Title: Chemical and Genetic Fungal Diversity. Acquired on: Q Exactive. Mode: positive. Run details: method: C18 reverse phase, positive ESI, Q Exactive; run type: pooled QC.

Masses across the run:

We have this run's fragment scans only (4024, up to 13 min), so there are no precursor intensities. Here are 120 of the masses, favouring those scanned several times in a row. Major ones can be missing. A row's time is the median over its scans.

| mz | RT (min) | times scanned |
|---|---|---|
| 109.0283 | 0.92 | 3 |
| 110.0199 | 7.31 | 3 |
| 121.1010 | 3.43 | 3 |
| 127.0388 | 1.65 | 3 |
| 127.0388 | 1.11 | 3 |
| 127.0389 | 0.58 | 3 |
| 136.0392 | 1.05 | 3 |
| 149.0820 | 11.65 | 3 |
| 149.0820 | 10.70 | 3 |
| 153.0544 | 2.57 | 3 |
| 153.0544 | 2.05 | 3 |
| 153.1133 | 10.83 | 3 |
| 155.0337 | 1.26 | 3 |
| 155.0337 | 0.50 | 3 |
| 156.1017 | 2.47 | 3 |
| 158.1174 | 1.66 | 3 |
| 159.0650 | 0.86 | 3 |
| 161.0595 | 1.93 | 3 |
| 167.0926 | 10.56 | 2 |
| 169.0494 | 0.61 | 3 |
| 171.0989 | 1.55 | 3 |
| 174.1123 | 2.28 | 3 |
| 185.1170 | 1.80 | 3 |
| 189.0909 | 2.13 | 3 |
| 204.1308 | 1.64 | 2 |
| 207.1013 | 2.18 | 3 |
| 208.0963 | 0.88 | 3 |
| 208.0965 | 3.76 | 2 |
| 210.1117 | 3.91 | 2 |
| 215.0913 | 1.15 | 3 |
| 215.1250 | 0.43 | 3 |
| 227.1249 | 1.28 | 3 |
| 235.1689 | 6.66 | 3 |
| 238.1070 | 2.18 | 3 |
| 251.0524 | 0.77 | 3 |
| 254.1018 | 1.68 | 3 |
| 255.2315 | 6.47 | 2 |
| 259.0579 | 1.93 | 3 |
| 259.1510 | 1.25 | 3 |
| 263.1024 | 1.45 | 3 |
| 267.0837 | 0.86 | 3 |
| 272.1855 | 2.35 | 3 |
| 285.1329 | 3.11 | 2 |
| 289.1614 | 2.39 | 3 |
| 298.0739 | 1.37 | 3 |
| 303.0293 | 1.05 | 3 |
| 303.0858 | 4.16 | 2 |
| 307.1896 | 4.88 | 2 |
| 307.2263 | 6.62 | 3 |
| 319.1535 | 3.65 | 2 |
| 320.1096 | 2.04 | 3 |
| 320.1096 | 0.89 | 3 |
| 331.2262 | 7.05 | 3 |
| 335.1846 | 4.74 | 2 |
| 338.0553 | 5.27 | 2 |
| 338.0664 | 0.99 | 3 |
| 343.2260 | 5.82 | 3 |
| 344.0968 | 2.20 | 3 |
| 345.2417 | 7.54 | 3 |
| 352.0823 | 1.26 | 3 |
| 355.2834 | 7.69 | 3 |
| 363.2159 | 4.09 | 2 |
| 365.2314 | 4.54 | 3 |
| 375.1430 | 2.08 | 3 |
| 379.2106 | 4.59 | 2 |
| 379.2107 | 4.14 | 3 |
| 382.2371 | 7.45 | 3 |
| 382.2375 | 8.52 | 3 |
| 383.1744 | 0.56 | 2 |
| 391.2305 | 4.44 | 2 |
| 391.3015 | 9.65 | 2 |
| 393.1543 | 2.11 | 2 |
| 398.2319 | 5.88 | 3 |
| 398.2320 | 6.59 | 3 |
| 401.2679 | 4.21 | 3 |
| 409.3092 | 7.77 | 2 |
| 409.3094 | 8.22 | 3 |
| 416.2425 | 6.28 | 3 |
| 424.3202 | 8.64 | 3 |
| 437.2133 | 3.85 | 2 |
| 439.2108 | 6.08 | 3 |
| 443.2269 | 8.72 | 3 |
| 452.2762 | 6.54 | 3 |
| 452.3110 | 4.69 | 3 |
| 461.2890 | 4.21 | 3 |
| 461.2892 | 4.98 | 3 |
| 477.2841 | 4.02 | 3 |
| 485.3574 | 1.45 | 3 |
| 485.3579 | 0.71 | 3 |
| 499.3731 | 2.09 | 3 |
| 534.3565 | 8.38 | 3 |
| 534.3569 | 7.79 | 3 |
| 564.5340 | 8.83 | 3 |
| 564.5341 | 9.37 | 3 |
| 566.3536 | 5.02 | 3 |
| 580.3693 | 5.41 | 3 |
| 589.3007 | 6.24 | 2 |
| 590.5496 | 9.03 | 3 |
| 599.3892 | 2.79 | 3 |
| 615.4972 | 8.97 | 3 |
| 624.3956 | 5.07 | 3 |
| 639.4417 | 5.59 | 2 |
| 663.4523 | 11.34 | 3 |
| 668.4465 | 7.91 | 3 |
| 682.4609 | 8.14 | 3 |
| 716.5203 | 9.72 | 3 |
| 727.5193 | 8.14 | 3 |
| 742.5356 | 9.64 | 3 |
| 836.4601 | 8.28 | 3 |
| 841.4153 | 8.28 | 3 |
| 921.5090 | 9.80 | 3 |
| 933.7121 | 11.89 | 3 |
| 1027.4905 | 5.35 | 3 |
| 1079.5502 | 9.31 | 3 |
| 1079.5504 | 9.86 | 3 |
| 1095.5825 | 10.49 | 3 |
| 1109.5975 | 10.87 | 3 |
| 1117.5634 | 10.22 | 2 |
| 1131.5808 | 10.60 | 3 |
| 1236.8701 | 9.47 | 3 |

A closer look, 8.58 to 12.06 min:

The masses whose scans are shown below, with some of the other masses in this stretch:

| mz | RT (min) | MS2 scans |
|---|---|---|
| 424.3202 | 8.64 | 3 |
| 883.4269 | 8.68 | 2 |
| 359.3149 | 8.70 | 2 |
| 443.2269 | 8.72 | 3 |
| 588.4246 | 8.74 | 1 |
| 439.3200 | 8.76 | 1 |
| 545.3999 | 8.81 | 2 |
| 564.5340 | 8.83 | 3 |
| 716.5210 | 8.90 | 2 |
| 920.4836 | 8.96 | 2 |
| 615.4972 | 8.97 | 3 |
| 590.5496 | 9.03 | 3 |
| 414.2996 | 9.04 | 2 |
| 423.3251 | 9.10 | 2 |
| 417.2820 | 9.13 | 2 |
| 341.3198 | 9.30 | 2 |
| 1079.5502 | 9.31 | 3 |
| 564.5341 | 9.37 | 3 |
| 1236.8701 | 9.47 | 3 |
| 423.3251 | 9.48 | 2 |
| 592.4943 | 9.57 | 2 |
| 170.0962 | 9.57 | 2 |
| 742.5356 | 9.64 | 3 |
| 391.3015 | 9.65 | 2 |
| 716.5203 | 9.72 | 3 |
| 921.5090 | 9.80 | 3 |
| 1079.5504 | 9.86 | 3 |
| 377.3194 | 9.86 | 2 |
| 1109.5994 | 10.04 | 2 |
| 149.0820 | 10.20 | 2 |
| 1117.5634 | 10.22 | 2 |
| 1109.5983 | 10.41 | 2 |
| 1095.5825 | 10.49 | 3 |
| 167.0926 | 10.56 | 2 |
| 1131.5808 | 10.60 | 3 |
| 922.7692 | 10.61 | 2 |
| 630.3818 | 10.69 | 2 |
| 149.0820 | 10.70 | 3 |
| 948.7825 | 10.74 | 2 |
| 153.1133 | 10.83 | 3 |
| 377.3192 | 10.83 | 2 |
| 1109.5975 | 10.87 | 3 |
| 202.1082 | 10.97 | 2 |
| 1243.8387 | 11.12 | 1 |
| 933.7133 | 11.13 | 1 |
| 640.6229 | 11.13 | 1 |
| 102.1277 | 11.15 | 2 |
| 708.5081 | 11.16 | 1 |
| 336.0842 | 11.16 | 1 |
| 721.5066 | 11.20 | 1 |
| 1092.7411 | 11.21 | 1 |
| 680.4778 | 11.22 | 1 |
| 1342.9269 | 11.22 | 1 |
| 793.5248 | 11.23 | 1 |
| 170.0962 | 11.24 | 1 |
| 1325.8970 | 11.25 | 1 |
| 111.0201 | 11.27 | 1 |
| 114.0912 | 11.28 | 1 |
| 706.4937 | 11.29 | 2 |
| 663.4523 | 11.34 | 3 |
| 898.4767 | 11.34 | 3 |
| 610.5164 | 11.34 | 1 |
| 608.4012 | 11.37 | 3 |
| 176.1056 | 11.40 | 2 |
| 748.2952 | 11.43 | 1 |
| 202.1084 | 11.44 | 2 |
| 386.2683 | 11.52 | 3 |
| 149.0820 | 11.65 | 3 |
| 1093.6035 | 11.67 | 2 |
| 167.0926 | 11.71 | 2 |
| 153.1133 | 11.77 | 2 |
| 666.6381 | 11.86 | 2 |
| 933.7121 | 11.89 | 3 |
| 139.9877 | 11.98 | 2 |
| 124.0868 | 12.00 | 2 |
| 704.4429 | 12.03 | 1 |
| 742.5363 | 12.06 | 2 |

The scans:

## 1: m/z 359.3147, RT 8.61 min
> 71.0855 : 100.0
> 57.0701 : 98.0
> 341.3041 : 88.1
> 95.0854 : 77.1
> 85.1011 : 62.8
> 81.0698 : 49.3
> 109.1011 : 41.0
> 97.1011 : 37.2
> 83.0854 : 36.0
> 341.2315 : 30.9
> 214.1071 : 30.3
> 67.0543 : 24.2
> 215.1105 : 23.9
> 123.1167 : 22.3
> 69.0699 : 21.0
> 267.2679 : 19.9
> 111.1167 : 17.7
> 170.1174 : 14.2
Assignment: C21H43O4+; most likely C21H42O4 as [M+H]+. No structure assigned. Class: Glycerolipids.
Annotated peaks:
- 57.0701 = C4H9+
- 67.0543 = C5H7+
- 69.0699 = C5H9+
- 71.0855 = C5H11+
- 81.0698 = C6H9+
- 83.0854 = C6H11+
- 85.1011 = C6H13+
- 95.0854 = C7H11+
- 97.1011 = C7H13+
- 109.1011 = C8H13+
- 111.1167 = C8H15+
- 123.1167 = C9H15+
- 267.2679 = C18H35O+ loss of C3H8O3
- 341.3041 = C21H41O3+ loss of H2O

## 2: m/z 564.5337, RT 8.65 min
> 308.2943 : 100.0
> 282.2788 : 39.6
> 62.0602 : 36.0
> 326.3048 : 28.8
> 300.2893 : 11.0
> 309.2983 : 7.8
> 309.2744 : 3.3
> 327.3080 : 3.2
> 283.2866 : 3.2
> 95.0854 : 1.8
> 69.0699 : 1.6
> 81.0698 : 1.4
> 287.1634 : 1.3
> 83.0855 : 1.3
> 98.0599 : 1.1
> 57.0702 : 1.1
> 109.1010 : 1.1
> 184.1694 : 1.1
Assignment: C36H70NO3+; most likely C36H69NO3 as [M+H]+. No structure assigned. Class: Fatty Acyls.
Annotated peaks:
- 62.0602 = C2H8NO+
- 282.2788 = C18H36NO+
- 300.2893 = C18H38NO2+
- 308.2943 = C20H38NO+
- 326.3048 = C20H40NO2+
Ranked candidates for C36H69NO3 [M+H]+:
- N-hexadecanoyl-N-(2-hydroxyethyl)octadec-9-enamide, CCCCCCCCC=CCCCCCCCC(=O)N(CCO)C(=O)CCCCCCCCCCCCCCC (19%)
- CCCCCCCCC=CCCCCCCCC(=O)NCCOC(=O)CCCCCCCCCCCCCCC (in silico) (10%)
- CCCCCCCCC=CCCCCCCCC(=O)OCCNC(=O)CCCCCCCCCCCCCCC (in silico) (7%)
- other (64%)

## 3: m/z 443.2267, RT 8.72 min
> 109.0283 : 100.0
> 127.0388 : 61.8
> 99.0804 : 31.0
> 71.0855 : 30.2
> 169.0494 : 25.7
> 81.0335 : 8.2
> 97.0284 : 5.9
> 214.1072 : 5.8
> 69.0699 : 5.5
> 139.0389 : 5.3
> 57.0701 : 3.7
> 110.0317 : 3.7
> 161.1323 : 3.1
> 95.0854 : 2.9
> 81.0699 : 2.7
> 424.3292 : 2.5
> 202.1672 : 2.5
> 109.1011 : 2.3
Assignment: Composition C22H35O9+; not identified further.
Annotated peaks:
- 69.0699 = C5H9+
- 71.0855 = C5H11+
- 81.0335 = C5H5O+
- 97.0284 = C5H5O2+
- 99.0804 = C6H11O+
- 109.0283 = C6H5O2+
- 127.0388 = C6H7O3+
- 139.0389 = C7H7O3+
- 169.0494 = C8H9O4+

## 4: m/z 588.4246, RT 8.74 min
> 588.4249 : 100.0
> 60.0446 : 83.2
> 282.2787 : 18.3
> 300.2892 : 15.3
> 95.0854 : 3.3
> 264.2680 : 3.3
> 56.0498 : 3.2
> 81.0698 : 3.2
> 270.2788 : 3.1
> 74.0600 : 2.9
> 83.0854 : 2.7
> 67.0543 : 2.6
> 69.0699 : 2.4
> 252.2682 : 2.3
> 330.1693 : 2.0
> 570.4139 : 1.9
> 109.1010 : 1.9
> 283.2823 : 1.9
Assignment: Ion formula probably C35H58NO6+.
Annotated peaks:
- 60.0446 = C2H6NO+
- 282.2787 = C18H36NO+
- 300.2892 = C18H38NO2+
- 588.4249 = precursor

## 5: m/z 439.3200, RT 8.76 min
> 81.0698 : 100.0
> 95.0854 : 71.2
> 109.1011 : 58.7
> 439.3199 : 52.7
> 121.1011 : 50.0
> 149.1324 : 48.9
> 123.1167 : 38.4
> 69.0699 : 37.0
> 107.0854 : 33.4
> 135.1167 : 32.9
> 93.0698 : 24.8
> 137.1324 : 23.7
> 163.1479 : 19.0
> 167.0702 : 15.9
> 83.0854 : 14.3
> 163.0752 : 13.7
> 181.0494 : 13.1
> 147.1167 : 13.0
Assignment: Composition C29H43O3+; not identified further.
Annotated peaks:
- 69.0699 = C5H9+
- 81.0698 = C6H9+
- 83.0854 = C6H11+
- 93.0698 = C7H9+
- 95.0854 = C7H11+
- 107.0854 = C8H11+
- 109.1011 = C8H13+
- 121.1011 = C9H13+
- 123.1167 = C9H15+
- 135.1167 = C10H15+
- 137.1324 = C10H17+
- 147.1167 = C11H15+
- 149.1324 = C11H17+
- 163.0752 = C10H11O2+
- 163.1479 = C12H19+
- 167.0702 = C9H11O3+
- 439.3199 = precursor

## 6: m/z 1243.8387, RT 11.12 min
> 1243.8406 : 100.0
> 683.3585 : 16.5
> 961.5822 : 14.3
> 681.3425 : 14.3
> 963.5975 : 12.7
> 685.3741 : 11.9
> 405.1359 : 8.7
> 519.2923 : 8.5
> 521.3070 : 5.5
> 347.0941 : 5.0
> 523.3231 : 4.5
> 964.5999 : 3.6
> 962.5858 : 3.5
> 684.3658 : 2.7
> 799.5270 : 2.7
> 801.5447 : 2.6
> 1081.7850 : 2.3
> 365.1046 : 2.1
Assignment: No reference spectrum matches. No confident formula. Neutral losses: C6H10O5 to 1081.7850.

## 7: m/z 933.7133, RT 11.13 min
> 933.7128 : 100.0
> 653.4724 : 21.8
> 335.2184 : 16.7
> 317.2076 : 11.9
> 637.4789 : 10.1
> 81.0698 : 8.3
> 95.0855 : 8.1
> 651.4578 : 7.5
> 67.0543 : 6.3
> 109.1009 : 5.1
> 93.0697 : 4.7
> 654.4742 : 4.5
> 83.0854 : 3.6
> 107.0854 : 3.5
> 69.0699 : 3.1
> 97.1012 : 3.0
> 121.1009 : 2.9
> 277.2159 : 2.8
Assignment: Ion formula probably C57H98NaO8+.
Annotated peaks:
- 67.0543 = C5H7+
- 69.0699 = C5H9+
- 81.0698 = C6H9+
- 83.0854 = C6H11+
- 93.0697 = C7H9+
- 95.0855 = C7H11+
- 97.1012 = C7H13+
- 107.0854 = C8H11+
- 109.1009 = C8H13+
- 121.1009 = C9H13+
- 277.2159 = C18H29O2+
- 317.2076 = C18H30NaO3+
- 335.2184 = C18H32NaO4+
- 637.4789 = C39H66NaO5+
- 651.4578 = C39H64NaO6+
- 653.4724 = C39H66NaO6+
- 933.7128 = precursor

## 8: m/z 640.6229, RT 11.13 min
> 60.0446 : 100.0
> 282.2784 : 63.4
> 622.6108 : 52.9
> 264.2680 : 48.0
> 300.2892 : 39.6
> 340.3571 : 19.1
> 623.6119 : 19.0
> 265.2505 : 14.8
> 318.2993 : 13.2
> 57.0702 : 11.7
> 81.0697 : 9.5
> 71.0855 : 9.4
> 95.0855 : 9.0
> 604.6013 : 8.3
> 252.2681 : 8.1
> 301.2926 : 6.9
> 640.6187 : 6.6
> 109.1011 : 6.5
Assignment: Tentatively the lipid Cer 40:0;O3 (C40H81NO4, [M+H]+).
Annotated peaks:
- 57.0702 = C4H9+
- 60.0446 = C2H6NO+
- 71.0855 = C5H11+
- 81.0697 = C6H9+
- 95.0855 = C7H11+
- 109.1011 = C8H13+
- 252.2681 = C17H34N+
- 264.2680 = C18H34N+
- 282.2784 = C18H36NO+
- 300.2892 = C18H38NO2+
- 318.2993 = C18H40NO3+
- 340.3571 = C22H46NO+
- 604.6013 = C40H78NO2+ loss of 2 H2O
- 622.6108 = C40H80NO3+ loss of H2O
- 640.6187 = precursor

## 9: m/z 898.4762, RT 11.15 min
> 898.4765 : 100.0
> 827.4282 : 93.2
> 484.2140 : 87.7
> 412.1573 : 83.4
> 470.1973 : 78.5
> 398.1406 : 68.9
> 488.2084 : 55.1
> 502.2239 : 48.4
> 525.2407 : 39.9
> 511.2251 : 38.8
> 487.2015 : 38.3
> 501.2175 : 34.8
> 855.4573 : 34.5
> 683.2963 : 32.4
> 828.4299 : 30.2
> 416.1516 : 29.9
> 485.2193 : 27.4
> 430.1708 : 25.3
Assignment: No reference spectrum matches. No confident formula.

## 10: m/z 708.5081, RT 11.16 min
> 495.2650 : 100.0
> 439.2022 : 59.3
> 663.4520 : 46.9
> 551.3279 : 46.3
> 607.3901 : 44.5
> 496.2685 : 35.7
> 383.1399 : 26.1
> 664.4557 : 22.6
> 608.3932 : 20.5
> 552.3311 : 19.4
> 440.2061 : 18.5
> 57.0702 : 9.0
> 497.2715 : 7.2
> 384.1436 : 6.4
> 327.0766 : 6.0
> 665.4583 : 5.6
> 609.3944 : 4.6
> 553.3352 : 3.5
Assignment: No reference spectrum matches. Tentative formulas, best first: C46H66N3O3+ 0.10. Neutral losses: C2H7N to 663.4520. Low-mass fragments fit 57.0702 C4H9+.

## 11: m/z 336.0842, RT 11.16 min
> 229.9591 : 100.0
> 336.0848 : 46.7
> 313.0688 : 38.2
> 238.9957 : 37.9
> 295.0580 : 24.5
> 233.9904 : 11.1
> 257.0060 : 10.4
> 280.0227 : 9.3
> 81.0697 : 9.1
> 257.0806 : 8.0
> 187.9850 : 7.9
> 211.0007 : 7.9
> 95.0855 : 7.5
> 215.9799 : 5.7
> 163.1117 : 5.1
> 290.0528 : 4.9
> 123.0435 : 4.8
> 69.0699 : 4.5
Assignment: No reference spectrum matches. No confident formula. Low-mass fragments fit 95.0855 C7H11+, 81.0697 C6H9+.

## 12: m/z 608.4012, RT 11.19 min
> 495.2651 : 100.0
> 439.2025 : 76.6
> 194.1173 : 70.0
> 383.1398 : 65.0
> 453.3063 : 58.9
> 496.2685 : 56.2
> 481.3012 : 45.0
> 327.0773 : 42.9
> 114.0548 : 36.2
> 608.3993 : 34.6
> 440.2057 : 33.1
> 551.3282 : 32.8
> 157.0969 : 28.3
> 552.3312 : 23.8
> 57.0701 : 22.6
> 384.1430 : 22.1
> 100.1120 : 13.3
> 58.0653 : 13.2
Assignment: Composition C31H54N5O7+; not identified further.

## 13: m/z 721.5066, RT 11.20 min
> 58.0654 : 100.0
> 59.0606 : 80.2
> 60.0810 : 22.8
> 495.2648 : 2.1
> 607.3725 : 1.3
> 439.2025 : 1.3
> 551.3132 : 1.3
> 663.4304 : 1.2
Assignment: Ion formula probably C44H70N2O4P+. Another ion of the same compound would help confirm this.
Annotated peaks:
- 58.0654 = C3H8N+
- 59.0606 = C2H7N2+
- 60.0810 = C3H10N+

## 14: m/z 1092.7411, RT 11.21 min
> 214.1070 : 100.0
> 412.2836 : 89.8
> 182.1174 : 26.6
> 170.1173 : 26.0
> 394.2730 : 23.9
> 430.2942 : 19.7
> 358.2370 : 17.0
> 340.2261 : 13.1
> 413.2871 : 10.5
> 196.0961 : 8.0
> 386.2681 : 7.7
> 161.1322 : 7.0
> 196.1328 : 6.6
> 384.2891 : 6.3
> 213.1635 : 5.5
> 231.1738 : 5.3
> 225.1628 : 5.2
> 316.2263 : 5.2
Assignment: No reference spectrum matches. No confident formula. Low-mass fragments fit 170.1173 C9H16NO2+, 161.1322 C12H17+.

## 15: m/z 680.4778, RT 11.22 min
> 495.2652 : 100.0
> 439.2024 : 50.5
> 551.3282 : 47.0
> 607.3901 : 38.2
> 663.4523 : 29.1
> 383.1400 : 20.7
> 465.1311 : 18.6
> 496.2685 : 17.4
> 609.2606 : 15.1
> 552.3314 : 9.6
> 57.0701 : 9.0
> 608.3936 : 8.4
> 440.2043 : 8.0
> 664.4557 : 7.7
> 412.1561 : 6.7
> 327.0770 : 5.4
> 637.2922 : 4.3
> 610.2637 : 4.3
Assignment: [M+NH4]+ of C42H63O4P, probably Tris(2,4-di-tert-butylphenyl)phosphate, CC(C)(C)c1ccc(OP(=O)(Oc2ccc(C(C)(C)C)cc2C(C)(C)C)Oc2ccc(C(C)(C)C)cc2C(C)(C)C)c(C(C)(C)C)c1. Class: Organic phosphoric acids and derivatives.
Annotated peaks:
- 57.0701 = C4H9+
- 327.0770 = C18H16O4P+
- 383.1400 = C22H24O4P+
- 439.2024 = C26H32O4P+
- 495.2652 = C30H40O4P+ loss of C12H27N
- 551.3282 = C34H48O4P+ loss of C8H19N
- 607.3901 = C38H56O4P+ loss of C4H11N
- 663.4523 = C42H64O4P+ loss of NH3
Ranked candidates for C42H63O4P [M+NH4]+:
- Tris(2,4-di-tert-butylphenyl)phosphate, CC(C)(C)c1ccc(OP(=O)(Oc2ccc(C(C)(C)C)cc2C(C)(C)C)Oc2ccc(C(C)(C)C)cc2C(C)(C)C)c(C(C)(C)C)c1 (85%)
- other (15%)

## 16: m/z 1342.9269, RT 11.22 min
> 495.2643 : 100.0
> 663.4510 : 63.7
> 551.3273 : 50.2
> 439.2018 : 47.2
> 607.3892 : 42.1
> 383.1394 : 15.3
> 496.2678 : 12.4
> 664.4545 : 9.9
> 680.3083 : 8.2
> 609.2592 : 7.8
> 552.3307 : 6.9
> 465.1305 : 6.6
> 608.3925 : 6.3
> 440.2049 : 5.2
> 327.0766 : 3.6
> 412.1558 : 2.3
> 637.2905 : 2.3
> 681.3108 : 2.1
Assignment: Appears at about the same time as scan 15, and together they fit one molecule, C42H63O4P, as [M+NH4]+ there and [2M+NH4]+ here. So this ion is probably C84H130NO8P2+.

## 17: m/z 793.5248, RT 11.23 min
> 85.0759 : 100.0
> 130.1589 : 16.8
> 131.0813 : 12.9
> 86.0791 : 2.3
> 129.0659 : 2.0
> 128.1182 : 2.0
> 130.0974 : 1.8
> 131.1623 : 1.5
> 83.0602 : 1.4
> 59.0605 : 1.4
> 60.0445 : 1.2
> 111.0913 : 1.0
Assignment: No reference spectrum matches. No confident formula. Low-mass fragments fit 131.0813 C5H11N2O2+, 130.1589 C8H20N+, 85.0759 C4H9N2+.

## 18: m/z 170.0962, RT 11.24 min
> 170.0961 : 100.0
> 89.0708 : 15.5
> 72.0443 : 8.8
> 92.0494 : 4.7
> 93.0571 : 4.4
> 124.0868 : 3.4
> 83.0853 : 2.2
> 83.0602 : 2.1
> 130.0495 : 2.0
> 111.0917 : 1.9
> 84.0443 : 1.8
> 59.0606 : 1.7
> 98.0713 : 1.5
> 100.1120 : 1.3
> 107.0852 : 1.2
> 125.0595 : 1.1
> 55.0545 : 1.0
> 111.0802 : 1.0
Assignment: Composition C12H12N+; not identified further.

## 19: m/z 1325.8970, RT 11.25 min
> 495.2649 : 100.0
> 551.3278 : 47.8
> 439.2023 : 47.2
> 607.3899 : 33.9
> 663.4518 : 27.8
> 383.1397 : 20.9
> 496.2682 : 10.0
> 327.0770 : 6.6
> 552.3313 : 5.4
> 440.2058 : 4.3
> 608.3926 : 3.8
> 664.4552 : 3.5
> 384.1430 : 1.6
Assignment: Elutes with scan 15, and together they fit one molecule, C42H63O4P, as [M+NH4]+ there and [2M+H]+ here. [2M+H]+ of C42H63O4P, probably Tris(2,4-di-tert-butylphenyl)phosphate, CC(C)(C)c1ccc(OP(=O)(Oc2ccc(C(C)(C)C)cc2C(C)(C)C)Oc2ccc(C(C)(C)C)cc2C(C)(C)C)c(C(C)(C)C)c1. Class: Organic phosphoric acids and derivatives. Another ion of the same compound would help confirm this.
Annotated peaks:
- 327.0770 = C18H16O4P+
- 383.1397 = C22H24O4P+
- 439.2023 = C26H32O4P+
- 495.2649 = C30H40O4P+

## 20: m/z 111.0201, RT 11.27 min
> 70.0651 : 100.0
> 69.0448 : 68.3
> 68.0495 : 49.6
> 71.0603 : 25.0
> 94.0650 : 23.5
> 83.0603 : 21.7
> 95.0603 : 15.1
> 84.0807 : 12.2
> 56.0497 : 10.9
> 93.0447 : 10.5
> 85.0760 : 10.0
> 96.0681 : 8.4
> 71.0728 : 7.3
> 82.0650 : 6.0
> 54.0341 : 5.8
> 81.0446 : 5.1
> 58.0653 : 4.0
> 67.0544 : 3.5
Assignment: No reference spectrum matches. No confident formula.

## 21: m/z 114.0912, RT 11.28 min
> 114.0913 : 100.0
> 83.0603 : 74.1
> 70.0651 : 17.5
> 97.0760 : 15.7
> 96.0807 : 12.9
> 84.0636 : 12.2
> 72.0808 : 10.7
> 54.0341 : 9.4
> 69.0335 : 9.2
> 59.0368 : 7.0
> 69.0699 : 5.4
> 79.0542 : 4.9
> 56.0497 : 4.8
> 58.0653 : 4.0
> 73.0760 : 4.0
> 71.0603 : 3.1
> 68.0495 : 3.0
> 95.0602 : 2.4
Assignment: C6H12NO+; most likely C6H11NO as [M+H]+. No structure assigned.

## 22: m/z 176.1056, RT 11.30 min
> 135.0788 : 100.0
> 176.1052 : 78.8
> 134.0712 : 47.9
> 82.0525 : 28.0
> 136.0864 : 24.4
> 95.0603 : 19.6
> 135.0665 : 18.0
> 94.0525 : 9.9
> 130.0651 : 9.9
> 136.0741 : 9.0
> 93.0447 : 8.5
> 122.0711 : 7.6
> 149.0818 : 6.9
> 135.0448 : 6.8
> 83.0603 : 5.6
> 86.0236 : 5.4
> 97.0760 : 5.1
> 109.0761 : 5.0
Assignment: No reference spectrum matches. No confident formula. Low-mass fragments fit 149.0818 C7H9N4+, 136.0864 C7H10N3+, 135.0665 C6H7N4+, 134.0712 C7H8N3+, 130.0651 C9H8N+, 122.0711 C6H8N3+.

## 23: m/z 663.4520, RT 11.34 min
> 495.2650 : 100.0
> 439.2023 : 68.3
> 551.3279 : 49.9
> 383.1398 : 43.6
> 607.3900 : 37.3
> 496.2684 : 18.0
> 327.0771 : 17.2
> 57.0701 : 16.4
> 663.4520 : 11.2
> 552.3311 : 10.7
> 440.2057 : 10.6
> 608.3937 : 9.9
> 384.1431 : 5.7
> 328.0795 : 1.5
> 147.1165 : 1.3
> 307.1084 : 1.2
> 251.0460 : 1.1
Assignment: Tris(2,4-di-tert-butylphenyl)phosphate, C42H63O4P, [M+H]+, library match (level 2). SMILES CC(C)(C)c1ccc(OP(=O)(Oc2ccc(C(C)(C)C)cc2C(C)(C)C)Oc2ccc(C(C)(C)C)cc2C(C)(C)C)c(C(C)(C)C)c1.
Annotated peaks:
- 327.0771 = C18H16O4P+
- 383.1398 = C22H24O4P+
- 439.2023 = C26H32O4P+
- 495.2650 = C30H40O4P+ loss of C12H24
- 551.3279 = C34H48O4P+ loss of C8H16
- 607.3900 = C38H56O4P+ loss of C4H8
- 663.4520 = precursor

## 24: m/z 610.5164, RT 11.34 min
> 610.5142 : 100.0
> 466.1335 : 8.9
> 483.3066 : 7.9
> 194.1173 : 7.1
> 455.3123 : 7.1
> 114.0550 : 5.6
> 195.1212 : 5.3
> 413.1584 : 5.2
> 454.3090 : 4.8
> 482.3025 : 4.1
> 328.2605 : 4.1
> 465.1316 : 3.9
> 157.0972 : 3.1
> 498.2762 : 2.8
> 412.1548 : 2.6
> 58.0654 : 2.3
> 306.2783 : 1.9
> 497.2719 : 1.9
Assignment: Composition C38H69NNaO3+; not identified further. Another ion of the same compound would help confirm this.

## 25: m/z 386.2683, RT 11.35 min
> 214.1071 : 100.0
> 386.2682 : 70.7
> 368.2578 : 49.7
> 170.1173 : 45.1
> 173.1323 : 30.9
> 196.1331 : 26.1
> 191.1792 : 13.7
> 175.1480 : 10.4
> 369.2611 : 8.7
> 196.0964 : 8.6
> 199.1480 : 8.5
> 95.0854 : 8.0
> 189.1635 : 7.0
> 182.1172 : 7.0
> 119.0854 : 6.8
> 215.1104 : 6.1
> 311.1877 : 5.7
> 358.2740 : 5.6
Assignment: C24H36NO3+; most likely C24H35NO3 as [M+H]+. No structure assigned.
Annotated peaks:
- 95.0854 = C7H11+
- 119.0854 = C9H11+
- 170.1173 = C9H16NO2+
- 173.1323 = C13H17+
- 175.1480 = C13H19+
- 182.1172 = C10H16NO2+
- 189.1635 = C14H21+ loss of C10H15NO3
- 191.1792 = C14H23+ loss of C10H13NO3
- 196.0964 = C10H14NO3+ loss of C14H22
- 196.1331 = C11H18NO2+ loss of C13H18O
- 199.1480 = C15H19+ loss of C9H17NO3
- 358.2740 = C23H36NO2+ loss of CO
- 368.2578 = C24H34NO2+ loss of H2O
- 386.2682 = precursor

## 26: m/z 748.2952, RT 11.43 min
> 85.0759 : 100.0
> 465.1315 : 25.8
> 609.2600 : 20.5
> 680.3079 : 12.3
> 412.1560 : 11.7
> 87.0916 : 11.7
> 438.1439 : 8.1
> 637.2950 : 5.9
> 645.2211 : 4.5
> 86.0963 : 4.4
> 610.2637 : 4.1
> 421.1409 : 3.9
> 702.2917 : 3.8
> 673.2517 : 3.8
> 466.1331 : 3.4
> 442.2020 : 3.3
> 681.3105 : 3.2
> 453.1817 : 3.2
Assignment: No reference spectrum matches. No confident formula. Low-mass fragments fit 87.0916 C4H11N2+, 85.0759 C4H9N2+.

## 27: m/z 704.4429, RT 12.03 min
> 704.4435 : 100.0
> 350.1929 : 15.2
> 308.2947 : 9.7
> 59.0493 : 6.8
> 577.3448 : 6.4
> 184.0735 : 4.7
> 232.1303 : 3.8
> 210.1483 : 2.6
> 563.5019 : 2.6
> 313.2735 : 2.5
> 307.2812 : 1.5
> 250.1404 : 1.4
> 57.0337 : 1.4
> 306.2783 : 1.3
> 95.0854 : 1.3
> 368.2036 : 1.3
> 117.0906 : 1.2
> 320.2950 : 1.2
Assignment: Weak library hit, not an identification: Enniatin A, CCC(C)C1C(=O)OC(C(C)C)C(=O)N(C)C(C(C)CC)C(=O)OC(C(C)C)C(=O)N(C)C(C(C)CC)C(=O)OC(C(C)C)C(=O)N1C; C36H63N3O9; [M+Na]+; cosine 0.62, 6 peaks. Tentative formulas, best first: C36H63N3NaO9+ 0.77. Top candidate: [M+Na]+ of C36H63N3O9. If C36H63N3NaO9+: assigned product ions: 577.3448 C29H50N2NaO8+, 320.2950 C21H38NO+, 313.2735 C19H37O3+, 308.2947 C20H38NO+, 306.2783 C20H36NO+, 232.1303 C12H19NNaO2+, 210.1483 C12H20NO2+, 117.0906 C6H13O2+, 95.0854 C7H11+, 59.0493 C3H7O+, 57.0337 C3H5O+.

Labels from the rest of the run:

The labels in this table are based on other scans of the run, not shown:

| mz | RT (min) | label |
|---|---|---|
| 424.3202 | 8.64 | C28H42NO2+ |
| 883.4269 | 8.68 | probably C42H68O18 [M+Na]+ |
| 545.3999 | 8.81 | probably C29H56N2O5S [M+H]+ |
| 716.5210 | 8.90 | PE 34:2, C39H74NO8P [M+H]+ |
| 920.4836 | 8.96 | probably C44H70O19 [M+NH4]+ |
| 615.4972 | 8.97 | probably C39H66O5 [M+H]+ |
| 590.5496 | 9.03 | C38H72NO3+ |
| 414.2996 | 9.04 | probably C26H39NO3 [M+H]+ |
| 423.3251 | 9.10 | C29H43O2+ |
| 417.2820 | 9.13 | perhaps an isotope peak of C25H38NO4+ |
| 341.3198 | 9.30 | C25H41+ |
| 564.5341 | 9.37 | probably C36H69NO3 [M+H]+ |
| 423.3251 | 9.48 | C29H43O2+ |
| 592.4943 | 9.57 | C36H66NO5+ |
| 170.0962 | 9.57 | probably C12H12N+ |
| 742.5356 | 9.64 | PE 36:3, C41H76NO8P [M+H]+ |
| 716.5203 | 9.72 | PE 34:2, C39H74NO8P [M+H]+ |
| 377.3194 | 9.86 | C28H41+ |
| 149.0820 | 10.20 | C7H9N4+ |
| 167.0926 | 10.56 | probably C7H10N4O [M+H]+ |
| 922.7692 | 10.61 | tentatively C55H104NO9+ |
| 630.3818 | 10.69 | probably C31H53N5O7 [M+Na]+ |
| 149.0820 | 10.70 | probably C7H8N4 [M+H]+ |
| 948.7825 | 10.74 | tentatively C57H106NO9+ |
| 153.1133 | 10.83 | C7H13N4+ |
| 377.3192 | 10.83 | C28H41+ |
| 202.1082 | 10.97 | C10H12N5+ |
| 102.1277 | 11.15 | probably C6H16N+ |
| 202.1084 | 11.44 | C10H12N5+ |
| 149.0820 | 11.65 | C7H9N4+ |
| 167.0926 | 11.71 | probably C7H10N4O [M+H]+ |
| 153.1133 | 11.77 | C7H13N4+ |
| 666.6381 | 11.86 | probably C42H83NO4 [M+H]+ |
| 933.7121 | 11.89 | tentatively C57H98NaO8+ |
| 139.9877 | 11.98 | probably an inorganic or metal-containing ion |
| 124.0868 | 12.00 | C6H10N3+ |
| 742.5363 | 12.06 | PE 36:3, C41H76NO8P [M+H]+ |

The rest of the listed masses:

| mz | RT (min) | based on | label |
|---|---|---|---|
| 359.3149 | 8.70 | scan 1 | probably C21H42O4 [M+H]+ |
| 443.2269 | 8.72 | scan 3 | C22H35O9+ |
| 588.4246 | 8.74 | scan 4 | tentatively C35H58NO6+ |
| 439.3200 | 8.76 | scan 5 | C29H43O3+ |
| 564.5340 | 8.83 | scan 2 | probably C36H69NO3 [M+H]+ |
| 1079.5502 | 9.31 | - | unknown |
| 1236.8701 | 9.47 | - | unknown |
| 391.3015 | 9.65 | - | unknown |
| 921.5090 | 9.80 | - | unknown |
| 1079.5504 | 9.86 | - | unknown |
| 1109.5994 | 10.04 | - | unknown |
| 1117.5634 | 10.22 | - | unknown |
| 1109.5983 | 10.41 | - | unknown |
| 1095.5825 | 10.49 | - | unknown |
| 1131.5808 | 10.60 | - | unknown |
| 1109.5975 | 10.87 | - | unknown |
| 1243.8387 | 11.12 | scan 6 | unknown |
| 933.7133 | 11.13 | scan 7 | tentatively C57H98NaO8+ |
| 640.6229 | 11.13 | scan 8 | tentatively Cer 40:0;O3, C40H81NO4 [M+H]+ |
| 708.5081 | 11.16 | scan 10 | unknown |
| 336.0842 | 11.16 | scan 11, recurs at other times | unknown (perhaps background, or a peak's tail) |
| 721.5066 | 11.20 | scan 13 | tentatively C44H70N2O4P+ |
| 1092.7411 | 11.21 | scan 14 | unknown |
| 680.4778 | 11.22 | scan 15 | likely Tris(2,4-di-tert-butylphenyl)phosphate, C42H63O4P [M+NH4]+, usually a lab contaminant |
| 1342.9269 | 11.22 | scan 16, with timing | probably [2M+NH4]+ of the molecule that gives 680.4778 (likely Tris(2,4-di-tert-butylphenyl)phosphate), usually a lab contaminant |
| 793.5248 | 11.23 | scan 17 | unknown |
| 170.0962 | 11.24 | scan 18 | probably C12H12N+ |
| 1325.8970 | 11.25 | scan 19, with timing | probably [2M+H]+ of the molecule that gives 663.4523 (putatively Tris(2,4-di-tert-butylphenyl)phosphate), usually a lab contaminant |
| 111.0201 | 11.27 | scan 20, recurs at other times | unknown (perhaps background, or a peak's tail) |
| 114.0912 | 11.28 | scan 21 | probably C6H11NO [M+H]+ |
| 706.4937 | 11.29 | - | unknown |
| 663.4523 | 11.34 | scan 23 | putatively Tris(2,4-di-tert-butylphenyl)phosphate, C42H63O4P [M+H]+, usually a lab contaminant |
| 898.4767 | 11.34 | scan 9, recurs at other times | unknown (perhaps background, or a peak's tail) |
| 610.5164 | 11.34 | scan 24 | probably C38H69NNaO3+ |
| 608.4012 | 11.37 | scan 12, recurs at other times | probably C31H54N5O7+ (perhaps background, or a peak's tail) |
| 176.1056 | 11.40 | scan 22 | unknown |
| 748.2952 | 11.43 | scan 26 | unknown |
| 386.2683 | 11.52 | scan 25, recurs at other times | probably C24H35NO3 [M+H]+ (perhaps background, or a peak's tail) |
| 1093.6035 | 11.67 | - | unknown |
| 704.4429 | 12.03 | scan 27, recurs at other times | unknown (perhaps background, or a peak's tail) |

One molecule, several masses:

- At 11.22 min, 2 masses probably come from one molecule, likely Tris(2,4-di-tert-butylphenyl)phosphate (C42H63O4P), usually a lab contaminant: 680.4778 [M+NH4]+ and 1342.9269 [2M+NH4]+.
- At 11.34 min, 2 masses probably come from one molecule, putatively Tris(2,4-di-tert-butylphenyl)phosphate (C42H63O4P), usually a lab contaminant: 663.4523 [M+H]+ and 1325.8970 [2M+H]+.